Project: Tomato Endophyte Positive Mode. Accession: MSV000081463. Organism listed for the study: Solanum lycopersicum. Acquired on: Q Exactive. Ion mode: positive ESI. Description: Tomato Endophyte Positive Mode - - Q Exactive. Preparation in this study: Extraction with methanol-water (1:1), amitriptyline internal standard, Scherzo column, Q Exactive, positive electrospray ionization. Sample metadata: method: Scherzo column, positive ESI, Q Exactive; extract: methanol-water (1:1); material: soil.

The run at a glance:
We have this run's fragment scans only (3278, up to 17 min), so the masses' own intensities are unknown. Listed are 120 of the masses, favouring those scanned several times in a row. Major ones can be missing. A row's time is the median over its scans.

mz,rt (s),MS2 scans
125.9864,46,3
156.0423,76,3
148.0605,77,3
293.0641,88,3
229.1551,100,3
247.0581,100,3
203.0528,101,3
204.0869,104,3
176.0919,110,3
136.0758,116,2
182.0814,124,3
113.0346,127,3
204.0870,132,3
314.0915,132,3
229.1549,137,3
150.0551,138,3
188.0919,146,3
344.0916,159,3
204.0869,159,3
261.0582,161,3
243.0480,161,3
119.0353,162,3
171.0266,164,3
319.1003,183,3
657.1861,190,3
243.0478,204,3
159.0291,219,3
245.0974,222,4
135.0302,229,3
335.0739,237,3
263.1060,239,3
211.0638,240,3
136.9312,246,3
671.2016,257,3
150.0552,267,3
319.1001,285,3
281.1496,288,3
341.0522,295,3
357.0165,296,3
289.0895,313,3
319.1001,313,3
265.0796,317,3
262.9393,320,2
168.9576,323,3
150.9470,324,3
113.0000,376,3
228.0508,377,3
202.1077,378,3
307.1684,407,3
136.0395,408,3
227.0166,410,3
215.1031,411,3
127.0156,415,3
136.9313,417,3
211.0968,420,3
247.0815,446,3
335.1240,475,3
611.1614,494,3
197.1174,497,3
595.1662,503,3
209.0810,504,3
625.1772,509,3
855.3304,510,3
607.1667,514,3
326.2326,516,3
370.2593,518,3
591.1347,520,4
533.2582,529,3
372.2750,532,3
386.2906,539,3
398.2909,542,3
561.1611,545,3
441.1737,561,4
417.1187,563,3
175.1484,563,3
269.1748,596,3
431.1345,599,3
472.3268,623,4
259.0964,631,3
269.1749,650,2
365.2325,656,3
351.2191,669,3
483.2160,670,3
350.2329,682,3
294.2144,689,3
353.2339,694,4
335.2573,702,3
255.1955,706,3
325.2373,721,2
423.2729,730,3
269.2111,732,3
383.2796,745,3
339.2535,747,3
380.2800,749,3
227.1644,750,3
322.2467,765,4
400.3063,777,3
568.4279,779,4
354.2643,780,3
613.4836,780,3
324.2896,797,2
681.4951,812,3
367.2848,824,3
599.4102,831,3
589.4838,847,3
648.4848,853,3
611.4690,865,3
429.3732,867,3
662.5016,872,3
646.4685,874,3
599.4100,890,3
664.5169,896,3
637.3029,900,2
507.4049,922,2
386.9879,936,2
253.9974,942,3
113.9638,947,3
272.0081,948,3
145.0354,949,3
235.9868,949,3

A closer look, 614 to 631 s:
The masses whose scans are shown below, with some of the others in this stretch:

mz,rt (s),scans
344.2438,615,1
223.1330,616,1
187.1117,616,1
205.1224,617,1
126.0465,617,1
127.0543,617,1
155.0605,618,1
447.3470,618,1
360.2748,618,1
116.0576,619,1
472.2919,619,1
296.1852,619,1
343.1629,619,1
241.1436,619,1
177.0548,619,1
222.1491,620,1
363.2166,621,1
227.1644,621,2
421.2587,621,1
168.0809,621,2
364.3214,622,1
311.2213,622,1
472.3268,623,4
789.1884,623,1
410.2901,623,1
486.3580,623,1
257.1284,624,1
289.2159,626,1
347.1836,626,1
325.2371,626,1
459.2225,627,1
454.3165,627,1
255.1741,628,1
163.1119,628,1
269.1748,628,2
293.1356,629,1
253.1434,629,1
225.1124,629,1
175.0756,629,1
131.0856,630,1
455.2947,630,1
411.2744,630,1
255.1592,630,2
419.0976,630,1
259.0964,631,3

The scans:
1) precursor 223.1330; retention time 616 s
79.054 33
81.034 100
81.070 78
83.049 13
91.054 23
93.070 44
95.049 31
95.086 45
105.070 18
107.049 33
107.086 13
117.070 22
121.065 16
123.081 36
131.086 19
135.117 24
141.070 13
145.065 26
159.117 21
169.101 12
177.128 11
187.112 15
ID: Fragment formulas: 81.070 C6H9+, 81.034 C5H5O+. Ion formula C13H19O3+; adduct and structure open. Confidence 1.00.

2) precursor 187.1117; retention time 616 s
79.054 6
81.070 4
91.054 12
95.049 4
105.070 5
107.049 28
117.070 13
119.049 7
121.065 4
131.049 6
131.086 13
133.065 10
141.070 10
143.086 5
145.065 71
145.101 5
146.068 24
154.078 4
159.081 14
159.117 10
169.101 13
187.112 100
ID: Fragment formulas: 159.081 C11H11O+, 145.065 C10H9O+, 107.049 C7H7O+. Ion formula C13H15O+; adduct and structure open. Confidence 0.99.

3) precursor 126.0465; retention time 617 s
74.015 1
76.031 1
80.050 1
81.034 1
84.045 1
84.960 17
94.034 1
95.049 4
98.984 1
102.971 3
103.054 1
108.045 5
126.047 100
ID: Unknown.

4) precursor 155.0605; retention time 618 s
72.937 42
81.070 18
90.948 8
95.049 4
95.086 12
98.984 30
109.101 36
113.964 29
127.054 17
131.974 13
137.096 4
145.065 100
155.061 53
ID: Low-mass fragments fit 127.054 C10H7+, 95.086 C7H11+.

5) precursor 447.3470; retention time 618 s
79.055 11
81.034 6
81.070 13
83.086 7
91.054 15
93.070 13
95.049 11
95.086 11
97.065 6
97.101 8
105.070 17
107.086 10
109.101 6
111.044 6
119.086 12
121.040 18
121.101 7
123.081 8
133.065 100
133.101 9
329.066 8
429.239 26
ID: Peaks explained: 133.065 C9H9O+, 119.086 C9H11+, 105.070 C8H9+, 93.070 C7H9+, 91.054 C7H7+, 81.070 C6H9+. Ion formula probably C28H47O4+. Confidence 0.83.
Structure candidates for C28H46O4 [M+H]+, most likely first:
C=C1C(=CC=C2CCCC3(C)C2CCC3C(C)OCCCCC(C)(C)O)CC(O)CC1O 0.19
C=C1C(=CC=C2CCCC3(C)C2CCC3C(C)OCCC(O)(CC)CC)CC(O)CC1O 0.14
C=C1C(=CC=C2CCCC3(C)C2CCC3C(C)COCCCC(C)(C)O)CC(O)CC1O 0.11
none of these 0.56

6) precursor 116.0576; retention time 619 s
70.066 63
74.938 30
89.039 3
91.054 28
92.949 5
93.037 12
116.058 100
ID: Low-mass fragments fit 70.066 C4H8N+. Possible markers: 70.066 (proline immonium).

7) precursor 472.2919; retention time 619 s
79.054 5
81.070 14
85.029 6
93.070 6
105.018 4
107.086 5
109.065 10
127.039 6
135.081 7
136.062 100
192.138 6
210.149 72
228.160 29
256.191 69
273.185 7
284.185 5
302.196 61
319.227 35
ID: Assigned product ions: 319.227 C20H31O3+, 256.191 C14H26NO3+, 228.160 C12H22NO3+, 210.149 C12H20NO2+, 136.062 C5H6N5+, 81.070 C6H9+. Ion formula probably C25H38N5O4+. Confidence 0.63.

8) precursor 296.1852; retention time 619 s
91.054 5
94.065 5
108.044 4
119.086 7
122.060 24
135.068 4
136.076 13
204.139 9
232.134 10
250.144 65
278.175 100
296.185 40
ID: Neutral losses: H2O to 278.175, C2H6O to 250.144. Ion formula probably C16H26NO4+. This spectrum alone may not be enough to confirm it. Confidence 0.54.

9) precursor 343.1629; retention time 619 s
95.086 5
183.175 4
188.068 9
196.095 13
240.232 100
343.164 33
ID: Fragment formulas: 196.095 C8H15NNaO3+, 188.068 C9H11NNaO2+. C17H24N2NaO4+; most likely C17H24N2O4 as [M+Na]+. No structure assigned. Some main peaks are unassigned, so the spectrum may be mixed.

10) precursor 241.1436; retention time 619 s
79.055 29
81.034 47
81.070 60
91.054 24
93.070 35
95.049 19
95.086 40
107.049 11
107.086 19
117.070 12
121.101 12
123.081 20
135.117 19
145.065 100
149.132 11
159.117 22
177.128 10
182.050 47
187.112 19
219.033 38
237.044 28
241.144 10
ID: Neutral losses: 3 H2O to 187.112, CH2O2 + H2O to 177.128, C6H10O4 to 95.086. A weak lead: FA 13:3;O2, C13H20O4, [M+H]+. Confidence 0.63.

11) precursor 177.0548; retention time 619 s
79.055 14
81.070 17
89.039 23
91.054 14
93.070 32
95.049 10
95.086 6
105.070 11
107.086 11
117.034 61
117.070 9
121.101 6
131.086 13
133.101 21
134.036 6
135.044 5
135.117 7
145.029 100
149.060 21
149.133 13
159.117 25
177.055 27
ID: C10H9O3+; most likely C10H8O3 as [M+H]+. No structure assigned. Confidence 0.92.

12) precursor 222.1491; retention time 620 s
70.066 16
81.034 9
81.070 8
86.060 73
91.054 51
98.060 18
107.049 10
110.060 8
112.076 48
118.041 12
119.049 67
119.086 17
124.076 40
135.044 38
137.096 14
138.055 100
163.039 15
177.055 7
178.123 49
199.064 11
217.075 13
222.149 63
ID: Fragments: 138.055 C7H8NO2+, 119.049 C8H7O+, 86.060 C4H8NO+. Ion formula C13H20NO2+; adduct and structure open. Confidence 1.00.

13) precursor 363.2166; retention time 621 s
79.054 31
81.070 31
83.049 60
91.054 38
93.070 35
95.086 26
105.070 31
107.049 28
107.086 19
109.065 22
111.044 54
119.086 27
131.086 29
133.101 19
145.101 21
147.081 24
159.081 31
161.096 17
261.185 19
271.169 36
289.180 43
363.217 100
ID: Peaks explained: 289.180 C18H25O3+, 111.044 C6H7O2+, 91.054 C7H7+, 83.049 C5H7O+. Ion formula probably C21H31O5+. Confidence 0.80.

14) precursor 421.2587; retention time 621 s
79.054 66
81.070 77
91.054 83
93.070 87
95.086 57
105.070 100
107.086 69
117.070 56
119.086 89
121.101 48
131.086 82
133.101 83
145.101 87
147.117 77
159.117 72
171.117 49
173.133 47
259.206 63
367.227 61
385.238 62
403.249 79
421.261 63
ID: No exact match. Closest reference: Bufalin, CC12CCC(O)CC1CCC1C2CCC2(C)C(c3ccc(=O)oc3)CCC12O ([M+H]+ 387.2530), shifted by +34.0055 (+H2O2). So [M+H]+ of C24H36O6. Suggests two hydroxyls across a double bond. The link is tentative.

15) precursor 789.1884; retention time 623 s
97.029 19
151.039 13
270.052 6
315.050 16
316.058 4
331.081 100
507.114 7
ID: Fragments: 331.081 C17H15O7+, 315.050 C16H11O7+, 97.029 C5H5O2+. C36H37O20+; most likely C36H36O20 as [M+H]+. No structure assigned. Confidence 0.76.

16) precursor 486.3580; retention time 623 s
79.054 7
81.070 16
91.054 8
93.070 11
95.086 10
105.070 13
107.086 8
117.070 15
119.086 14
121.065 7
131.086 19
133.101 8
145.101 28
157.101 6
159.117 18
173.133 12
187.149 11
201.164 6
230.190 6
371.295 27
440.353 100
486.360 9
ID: Peaks explained: 440.353 C29H46NO2+, 145.101 C11H13+. Ion formula C30H48NO4+; adduct and structure open. Confidence 0.99.

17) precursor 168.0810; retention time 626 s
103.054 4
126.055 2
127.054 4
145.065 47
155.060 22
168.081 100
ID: Ion formula probably C12H10N+. Another ion of the same compound would help confirm this.

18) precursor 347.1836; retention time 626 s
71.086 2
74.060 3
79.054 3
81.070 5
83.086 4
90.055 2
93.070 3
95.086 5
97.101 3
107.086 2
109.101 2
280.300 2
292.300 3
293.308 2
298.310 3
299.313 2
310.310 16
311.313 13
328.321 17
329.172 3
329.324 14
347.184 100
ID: Neutral losses: H2O to 329.172. Ion formula probably C18H28NaO5+. A better scan would help confirm this.

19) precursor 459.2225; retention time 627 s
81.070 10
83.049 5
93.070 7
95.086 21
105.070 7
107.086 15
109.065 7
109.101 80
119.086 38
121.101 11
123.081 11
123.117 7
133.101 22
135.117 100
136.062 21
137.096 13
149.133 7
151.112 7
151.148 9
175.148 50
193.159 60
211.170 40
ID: Neutral losses: C12H20O10 to 135.117. [M+H]+ of C22H34O10; a weak lead is CC1=CC(=O)CC(C)(C)C1CCC(C)OC1OC(COC(=O)CC(=O)O)C(O)C(O)C1O or something close to it. Confidence 0.52.
Structure candidates for C22H34O10 [M+H]+, most likely first:
CC1=CC(=O)CC(C)(C)C1CCC(C)OC1OC(COC(=O)CC(=O)O)C(O)C(O)C1O 0.40
none of these 0.60

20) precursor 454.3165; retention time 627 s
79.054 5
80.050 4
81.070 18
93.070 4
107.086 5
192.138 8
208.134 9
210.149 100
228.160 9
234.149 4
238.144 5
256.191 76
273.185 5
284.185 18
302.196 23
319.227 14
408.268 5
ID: Assigned product ions: 302.196 C15H28NO5+, 256.191 C14H26NO3+, 210.149 C12H20NO2+, 81.070 C6H9+. Ion formula C25H44NO6+; adduct and structure open. Confidence 0.97.

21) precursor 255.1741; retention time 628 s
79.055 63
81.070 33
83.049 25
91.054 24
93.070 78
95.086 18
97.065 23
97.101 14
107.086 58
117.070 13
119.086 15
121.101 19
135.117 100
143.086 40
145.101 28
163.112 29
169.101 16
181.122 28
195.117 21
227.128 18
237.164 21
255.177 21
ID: Peaks explained: 135.117 C10H15+, 93.070 C7H9+, 79.055 C6H7+. Ion formula C18H23O+; adduct and structure open. Confidence 1.00.

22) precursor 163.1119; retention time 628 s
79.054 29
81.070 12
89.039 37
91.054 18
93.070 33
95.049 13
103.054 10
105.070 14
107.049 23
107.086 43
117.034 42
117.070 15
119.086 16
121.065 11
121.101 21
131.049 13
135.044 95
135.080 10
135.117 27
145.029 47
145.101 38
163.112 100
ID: Neutral losses: H2O to 145.101, CO to 135.117, C2H2O to 121.101, C4H8 to 107.049. Ion formula C11H15O+; adduct and structure open. Confidence 1.00.

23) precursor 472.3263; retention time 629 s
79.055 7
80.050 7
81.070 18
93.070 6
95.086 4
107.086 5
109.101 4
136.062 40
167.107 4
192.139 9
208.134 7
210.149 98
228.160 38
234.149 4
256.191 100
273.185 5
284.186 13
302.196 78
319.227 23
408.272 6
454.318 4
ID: Ion formula probably C25H46NO7+. Another ion of the same compound would help confirm this. Confidence 0.52.

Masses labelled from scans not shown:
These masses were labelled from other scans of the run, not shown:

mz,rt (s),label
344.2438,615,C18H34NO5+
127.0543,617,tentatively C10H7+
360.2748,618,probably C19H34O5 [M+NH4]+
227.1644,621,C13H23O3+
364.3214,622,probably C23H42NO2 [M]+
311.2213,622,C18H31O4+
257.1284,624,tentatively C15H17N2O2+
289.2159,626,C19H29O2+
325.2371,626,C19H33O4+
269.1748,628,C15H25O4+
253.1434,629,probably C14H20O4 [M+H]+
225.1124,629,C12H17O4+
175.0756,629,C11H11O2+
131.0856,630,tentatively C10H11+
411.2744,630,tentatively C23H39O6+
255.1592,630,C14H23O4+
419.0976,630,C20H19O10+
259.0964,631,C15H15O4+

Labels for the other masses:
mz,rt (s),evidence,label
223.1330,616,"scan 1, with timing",probably [M+H-H2O]+ of the molecule that gives 241.1436 (tentatively FA 13:3;O2)
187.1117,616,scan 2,C13H15O+
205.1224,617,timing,probably [M+H-2H2O]+ of the molecule that gives 241.1436 (tentatively FA 13:3;O2)
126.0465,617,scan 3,unknown
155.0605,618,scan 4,unknown
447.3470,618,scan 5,tentatively C28H47O4+
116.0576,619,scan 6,unknown
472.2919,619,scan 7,tentatively C25H38N5O4+
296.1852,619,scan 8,tentatively C16H26NO4+
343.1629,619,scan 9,probably C17H24N2O4 [M+Na]+ (the spectrum may be mixed)
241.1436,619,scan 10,"tentatively FA 13:3;O2, C13H20O4 [M+H]+"
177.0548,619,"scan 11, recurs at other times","probably C10H8O3 [M+H]+ (perhaps background, or a peak's tail)"
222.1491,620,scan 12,C13H20NO2+
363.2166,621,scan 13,tentatively C21H31O5+
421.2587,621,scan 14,probably C24H36O6 [M+H]+
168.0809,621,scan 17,tentatively C12H10N+
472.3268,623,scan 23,tentatively C25H46NO7+
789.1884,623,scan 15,probably C36H36O20 [M+H]+
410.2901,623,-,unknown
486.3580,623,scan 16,C30H48NO4+
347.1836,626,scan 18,tentatively C18H28NaO5+
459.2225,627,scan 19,"tentatively CC1=CC(=O)CC(C)(C)C1CCC(C)OC1OC(COC(=O)CC(=O)O)C(O)C(O)C1O or an isomer, C22H34O10 [M+H]+"
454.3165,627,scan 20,C25H44NO6+
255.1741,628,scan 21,C18H23O+
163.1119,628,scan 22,C11H15O+
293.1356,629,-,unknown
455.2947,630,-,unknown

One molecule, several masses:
- At 619 s, 3 masses probably come from one molecule, tentatively FA 13:3;O2 (C13H20O4): 241.1436 [M+H]+, 223.1330 [M+H-H2O]+ and 205.1224 [M+H-2H2O]+.